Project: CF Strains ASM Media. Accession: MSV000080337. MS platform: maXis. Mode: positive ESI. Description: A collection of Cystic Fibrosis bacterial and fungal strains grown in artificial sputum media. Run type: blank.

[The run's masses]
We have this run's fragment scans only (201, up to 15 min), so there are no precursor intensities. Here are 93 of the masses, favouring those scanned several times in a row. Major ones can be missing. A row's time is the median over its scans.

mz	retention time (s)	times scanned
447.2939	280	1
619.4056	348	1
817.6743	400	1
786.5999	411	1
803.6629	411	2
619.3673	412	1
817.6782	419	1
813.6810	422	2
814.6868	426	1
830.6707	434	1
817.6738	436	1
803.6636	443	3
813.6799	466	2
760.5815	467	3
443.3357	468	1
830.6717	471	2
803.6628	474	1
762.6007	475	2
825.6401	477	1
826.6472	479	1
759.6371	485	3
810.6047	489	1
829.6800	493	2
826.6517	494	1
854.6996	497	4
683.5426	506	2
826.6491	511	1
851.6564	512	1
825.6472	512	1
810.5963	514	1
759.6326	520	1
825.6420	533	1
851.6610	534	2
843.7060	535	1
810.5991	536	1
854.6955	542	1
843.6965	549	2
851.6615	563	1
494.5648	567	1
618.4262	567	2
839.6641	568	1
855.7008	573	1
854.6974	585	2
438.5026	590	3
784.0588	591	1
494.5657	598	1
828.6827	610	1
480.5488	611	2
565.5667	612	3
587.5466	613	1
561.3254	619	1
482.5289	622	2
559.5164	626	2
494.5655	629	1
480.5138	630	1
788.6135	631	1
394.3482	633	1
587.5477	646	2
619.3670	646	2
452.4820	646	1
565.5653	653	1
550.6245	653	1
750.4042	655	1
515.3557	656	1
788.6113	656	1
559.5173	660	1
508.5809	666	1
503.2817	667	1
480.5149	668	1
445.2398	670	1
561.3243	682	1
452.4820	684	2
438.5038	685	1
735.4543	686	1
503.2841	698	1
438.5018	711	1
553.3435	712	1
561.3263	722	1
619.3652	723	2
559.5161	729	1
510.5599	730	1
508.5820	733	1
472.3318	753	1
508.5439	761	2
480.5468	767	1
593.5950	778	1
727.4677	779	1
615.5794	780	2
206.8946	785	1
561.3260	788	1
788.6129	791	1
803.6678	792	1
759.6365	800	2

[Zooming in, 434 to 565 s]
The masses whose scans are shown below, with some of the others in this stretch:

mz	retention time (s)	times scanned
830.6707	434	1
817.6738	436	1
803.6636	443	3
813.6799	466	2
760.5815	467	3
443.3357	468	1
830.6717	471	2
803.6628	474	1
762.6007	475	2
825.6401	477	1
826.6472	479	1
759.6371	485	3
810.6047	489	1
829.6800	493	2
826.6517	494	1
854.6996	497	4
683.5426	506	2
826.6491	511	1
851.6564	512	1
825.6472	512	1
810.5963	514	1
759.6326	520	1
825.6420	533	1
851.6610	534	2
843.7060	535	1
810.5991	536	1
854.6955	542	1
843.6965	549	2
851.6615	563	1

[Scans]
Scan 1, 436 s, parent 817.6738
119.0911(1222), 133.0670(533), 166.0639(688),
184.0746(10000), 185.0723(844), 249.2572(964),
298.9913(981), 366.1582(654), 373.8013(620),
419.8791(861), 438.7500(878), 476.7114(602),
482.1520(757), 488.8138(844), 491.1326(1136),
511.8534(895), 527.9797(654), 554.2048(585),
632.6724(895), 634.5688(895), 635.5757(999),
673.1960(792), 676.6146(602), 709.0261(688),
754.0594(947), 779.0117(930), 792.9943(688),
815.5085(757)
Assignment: Probably PC O-38:2, C46H90NO7P, as [M+NH4]+. This scan alone may not settle the call.
Assigned peaks:
- 249.2572 = C18H33+
- 632.6724 = C43H86NO+

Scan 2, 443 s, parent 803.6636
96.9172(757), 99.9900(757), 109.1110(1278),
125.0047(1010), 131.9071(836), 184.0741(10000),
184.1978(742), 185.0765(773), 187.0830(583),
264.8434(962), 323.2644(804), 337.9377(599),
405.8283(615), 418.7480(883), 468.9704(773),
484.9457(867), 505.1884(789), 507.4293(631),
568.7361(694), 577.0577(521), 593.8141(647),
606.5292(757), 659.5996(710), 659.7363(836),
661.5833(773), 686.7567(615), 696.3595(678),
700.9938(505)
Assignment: Ion formula probably C45H92N2O7P+.
Assigned peaks:
- 184.0741 = C5H15NO4P+
- 187.0830 = C4H16N2O4P+

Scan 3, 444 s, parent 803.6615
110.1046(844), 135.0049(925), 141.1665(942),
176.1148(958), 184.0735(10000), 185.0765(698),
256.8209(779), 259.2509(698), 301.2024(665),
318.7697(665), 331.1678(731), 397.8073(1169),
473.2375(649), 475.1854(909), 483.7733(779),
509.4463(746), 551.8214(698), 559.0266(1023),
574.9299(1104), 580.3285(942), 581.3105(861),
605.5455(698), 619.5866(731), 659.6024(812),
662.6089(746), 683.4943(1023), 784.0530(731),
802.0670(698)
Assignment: Ion formula probably C45H92N2O7P+.
Assigned peaks:
- 184.0735 = C5H15NO4P+
- 662.6089 = C42H80NO4+

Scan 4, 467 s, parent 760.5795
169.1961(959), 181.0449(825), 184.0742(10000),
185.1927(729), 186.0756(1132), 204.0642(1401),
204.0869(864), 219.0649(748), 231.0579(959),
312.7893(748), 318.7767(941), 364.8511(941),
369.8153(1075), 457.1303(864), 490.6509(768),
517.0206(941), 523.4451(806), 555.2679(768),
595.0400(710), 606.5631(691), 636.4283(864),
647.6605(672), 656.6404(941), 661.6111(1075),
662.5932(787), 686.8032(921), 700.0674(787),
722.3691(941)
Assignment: A weak lead: PC 34:1, C42H82NO8P, [M+H]+. This scan alone may not settle the call.
Assigned peaks:
- 169.1961 = C12H25+
- 186.0756 = C8H12NO4+
- 204.0869 = C8H14NO5+
- 219.0649 = C12H11O4+
- 523.4451 = C29H64O5P+
- 606.5631 = C35H77NO4P+

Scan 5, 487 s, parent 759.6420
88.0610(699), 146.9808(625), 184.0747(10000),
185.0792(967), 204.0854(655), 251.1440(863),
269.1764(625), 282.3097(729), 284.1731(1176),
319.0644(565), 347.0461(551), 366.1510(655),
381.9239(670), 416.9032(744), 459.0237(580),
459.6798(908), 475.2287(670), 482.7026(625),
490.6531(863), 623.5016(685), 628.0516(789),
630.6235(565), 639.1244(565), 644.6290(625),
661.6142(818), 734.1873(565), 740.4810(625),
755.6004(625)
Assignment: A weak lead: SM 38:1;O2, C43H87N2O6P, [M+H]+.
Assigned peaks:
- 251.1440 = C18H19O+
- 630.6235 = C42H80NO2+

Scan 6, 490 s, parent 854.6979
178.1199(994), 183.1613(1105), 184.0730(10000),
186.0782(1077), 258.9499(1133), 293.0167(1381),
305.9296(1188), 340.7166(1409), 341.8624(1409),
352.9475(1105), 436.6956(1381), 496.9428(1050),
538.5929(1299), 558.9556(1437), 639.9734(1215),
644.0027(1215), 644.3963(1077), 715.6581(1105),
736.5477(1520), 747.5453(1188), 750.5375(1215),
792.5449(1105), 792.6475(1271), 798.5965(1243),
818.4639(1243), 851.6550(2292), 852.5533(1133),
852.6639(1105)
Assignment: Lipid: PC O-42:3 (C50H96NO7P, [M+H]+).
Assigned peaks:
- 184.0730 = C5H15NO4P+
- 538.5929 = C36H76NO+

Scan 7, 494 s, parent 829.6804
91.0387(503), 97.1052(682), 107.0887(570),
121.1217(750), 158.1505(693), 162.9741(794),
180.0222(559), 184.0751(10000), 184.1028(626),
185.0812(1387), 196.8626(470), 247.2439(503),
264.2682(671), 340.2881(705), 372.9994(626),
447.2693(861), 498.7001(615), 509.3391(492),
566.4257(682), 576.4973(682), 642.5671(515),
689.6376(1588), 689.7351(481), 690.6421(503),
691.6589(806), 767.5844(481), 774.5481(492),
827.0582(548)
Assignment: Ion formula probably C47H94N2O7P+.
Assigned peaks:
- 91.0387 = C3H7O3+
- 184.0751 = C12H10NO+
- 247.2439 = C18H31+
- 264.2682 = C18H34N+
- 509.3391 = C24H50N2O7P+
- 576.4973 = C36H66NO4+

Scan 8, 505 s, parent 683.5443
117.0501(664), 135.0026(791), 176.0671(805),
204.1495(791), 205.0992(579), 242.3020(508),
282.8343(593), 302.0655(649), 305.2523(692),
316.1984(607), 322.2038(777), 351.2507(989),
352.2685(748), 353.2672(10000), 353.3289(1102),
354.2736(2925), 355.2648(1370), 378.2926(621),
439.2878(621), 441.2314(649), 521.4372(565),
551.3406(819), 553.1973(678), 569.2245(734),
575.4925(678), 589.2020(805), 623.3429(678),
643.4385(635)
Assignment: The ion is C38H76NaO8+. This scan alone may not settle the call.
Assigned peaks:
- 355.2648 = C24H35O2+
- 521.4372 = C29H61O7+
- 575.4925 = C33H67O7+

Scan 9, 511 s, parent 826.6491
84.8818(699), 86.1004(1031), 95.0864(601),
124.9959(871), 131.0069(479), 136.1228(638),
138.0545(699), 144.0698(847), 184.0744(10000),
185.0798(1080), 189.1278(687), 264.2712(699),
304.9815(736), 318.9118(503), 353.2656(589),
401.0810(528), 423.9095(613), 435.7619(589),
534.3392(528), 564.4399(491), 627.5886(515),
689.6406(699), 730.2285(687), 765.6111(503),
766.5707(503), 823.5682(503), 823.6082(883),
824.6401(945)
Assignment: Ion formula probably C47H90N2O7P+.

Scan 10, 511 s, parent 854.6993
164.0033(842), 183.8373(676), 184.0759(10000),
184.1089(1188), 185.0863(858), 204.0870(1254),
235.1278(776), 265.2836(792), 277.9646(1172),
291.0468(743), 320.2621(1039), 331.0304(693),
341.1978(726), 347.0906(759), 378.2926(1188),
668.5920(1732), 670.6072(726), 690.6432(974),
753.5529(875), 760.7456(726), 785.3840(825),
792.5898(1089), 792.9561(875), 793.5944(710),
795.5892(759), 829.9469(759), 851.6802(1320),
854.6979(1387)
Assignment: Ion formula probably C50H97NO7P+.
Assigned peaks:
- 184.0759 = C12H10NO+
- 184.1089 = C6H19NO3P+
- 690.6432 = C44H84NO4+
- 854.6979 = C50H97NO7P+ precursor

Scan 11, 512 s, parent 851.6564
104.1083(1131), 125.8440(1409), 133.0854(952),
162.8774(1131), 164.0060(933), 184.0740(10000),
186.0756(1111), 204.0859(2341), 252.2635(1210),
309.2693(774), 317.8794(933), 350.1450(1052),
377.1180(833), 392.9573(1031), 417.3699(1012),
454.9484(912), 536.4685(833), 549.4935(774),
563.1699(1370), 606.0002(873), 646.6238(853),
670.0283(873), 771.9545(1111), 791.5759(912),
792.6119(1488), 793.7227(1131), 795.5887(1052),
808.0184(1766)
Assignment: Ion formula probably C47H93N2NaO7P+. This ion alone may not settle the call.

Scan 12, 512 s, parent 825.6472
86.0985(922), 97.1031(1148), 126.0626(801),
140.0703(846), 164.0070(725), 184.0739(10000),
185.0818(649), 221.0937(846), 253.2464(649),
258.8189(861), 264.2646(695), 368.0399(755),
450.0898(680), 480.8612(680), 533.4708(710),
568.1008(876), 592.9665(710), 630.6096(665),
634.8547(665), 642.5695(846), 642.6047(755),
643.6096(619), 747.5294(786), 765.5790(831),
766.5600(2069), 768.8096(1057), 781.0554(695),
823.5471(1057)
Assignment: Ion C47H90N2O7P+, likely [M+NH4]+ of C47H86NO7P; structure open.
Assigned peaks:
- 140.0703 = C7H10NO2+
- 184.0739 = C5H15NO4P+
- 185.0818 = C9H13O4+
- 765.5790 = C45H82O7P+

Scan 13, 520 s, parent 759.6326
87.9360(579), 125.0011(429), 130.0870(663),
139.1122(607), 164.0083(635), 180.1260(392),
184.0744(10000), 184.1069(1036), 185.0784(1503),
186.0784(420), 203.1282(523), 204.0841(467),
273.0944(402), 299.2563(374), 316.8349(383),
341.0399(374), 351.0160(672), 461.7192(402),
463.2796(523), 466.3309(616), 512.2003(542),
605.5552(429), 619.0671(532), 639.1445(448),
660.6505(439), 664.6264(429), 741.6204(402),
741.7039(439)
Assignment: A weak lead: SM 38:1;O2, C43H87N2O6P, [M+H]+.
Assigned peaks:
- 125.0011 = C2H6O4P+
- 130.0870 = C6H12NO2+
- 139.1122 = C9H15O+
- 466.3309 = C23H49NO6P+

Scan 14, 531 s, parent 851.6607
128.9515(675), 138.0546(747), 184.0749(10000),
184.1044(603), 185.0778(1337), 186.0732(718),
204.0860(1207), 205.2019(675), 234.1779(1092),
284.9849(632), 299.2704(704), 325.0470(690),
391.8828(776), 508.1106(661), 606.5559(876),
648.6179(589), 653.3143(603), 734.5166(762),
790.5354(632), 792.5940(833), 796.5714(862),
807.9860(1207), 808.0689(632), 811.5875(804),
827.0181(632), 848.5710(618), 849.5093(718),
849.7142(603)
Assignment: A weak lead: SM 44:5;O3, C49H91N2O7P, [M+H]+.
Assigned peaks:
- 138.0546 = C7H8NO2+
- 299.2704 = C17H35N2O2+
- 792.5940 = C46H83NO7P+

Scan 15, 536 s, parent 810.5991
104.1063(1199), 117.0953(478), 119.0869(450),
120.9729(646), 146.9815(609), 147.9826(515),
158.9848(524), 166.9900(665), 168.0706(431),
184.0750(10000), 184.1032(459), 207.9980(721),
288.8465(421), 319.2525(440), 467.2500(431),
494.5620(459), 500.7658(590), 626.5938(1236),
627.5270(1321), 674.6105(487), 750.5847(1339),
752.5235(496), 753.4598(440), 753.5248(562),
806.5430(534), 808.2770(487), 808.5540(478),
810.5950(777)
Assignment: Ion C46H85NO8P+, likely [M+H]+ of C46H84NO8P; structure open.
Assigned peaks:
- 104.1063 = C5H14NO+
- 119.0869 = C9H11+
- 158.9848 = C5H4O4P+
- 166.9900 = C7H4O3P+
- 494.5620 = C34H72N+
- 674.6105 = C43H80NO4+
- 752.5235 = C42H75NO8P+
- 810.5950 = C46H85NO8P+ precursor

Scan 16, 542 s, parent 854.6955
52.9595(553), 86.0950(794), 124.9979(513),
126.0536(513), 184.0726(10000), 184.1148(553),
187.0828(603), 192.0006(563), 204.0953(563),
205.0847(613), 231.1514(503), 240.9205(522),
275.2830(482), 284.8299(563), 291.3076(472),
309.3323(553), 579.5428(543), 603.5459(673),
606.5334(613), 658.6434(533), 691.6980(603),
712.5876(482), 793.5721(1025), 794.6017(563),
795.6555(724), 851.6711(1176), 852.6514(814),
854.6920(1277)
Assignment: Lipid: PC O-42:3 (C50H96NO7P, [M+H]+).
Assigned peaks:
- 184.0726 = C5H15NO4P+
- 205.0847 = C12H13O3+
- 603.5459 = C36H76O4P+
- 691.6980 = C46H91O3+
- 854.6920 = C50H97NO7P+ precursor

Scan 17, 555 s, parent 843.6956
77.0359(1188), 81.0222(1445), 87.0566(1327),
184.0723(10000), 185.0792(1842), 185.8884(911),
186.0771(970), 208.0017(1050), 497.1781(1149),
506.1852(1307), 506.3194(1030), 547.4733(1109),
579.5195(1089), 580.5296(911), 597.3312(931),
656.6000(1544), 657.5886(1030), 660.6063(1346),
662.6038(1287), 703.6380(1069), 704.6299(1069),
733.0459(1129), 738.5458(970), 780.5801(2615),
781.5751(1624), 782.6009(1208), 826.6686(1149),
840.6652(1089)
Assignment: A weak lead: PC O-40:3, C48H92NO7P, [M+NH4]+.
Assigned peaks:
- 87.0566 = C3H7N2O+
- 184.0723 = C5H15NO4P+
- 547.4733 = C35H63O4+
- 579.5195 = C32H72N2O4P+
- 580.5296 = C36H70NO4+
- 704.6299 = C41H87NO5P+
- 826.6686 = C48H93NO7P+

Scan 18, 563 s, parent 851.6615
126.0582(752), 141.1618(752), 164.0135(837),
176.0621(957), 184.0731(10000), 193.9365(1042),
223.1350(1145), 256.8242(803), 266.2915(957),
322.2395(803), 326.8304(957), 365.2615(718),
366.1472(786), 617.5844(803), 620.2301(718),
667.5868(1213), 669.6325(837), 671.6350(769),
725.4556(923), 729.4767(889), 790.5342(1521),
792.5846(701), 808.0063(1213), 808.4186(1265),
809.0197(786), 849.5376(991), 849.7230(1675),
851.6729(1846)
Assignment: Ion formula probably C49H92N2O7P+.
Assigned peaks:
- 184.0731 = C5H15NO4P+
- 322.2395 = C19H32NO3+
- 792.5846 = C46H83NO7P+
- 851.6729 = C49H92N2O7P+ precursor

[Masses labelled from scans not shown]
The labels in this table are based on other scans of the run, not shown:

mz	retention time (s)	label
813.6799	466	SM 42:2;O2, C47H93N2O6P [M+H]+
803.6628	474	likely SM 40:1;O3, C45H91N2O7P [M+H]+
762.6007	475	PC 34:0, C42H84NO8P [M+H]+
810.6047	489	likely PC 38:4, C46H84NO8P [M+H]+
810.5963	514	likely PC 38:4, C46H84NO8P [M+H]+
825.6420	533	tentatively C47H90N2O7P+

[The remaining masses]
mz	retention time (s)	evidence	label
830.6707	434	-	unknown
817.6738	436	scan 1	likely PC O-38:2, C46H90NO7P [M+NH4]+
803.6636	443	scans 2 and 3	tentatively C45H92N2O7P+
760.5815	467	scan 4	tentatively PC 34:1, C42H82NO8P [M+H]+
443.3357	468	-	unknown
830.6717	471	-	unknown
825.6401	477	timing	probably [M+Na]+ of the molecule that gives 803.6628 (likely SM 40:1;O3)
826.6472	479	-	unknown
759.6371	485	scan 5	tentatively SM 38:1;O2, C43H87N2O6P [M+H]+
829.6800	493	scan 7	tentatively C47H94N2O7P+
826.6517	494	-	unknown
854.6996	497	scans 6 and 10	PC O-42:3, C50H96NO7P [M+H]+
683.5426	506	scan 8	probably C38H76NaO8+
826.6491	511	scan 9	perhaps an isotope peak of C47H90N2O7P+
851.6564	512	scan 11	tentatively C47H93N2NaO7P+
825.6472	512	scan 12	probably C47H86NO7P [M+NH4]+
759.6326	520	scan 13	tentatively SM 38:1;O2, C43H87N2O6P [M+H]+
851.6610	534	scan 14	tentatively SM 44:5;O3, C49H91N2O7P [M+H]+
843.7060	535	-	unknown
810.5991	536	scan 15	probably C46H84NO8P [M+H]+
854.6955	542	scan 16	PC O-42:3, C50H96NO7P [M+H]+
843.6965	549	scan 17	tentatively PC O-40:3, C48H92NO7P [M+NH4]+
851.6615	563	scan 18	tentatively C49H92N2O7P+

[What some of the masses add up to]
- At 474 s, 2 masses probably come from one molecule, likely SM 40:1;O3 (C45H91N2O7P): 803.6628 [M+H]+ and 825.6401 [M+Na]+.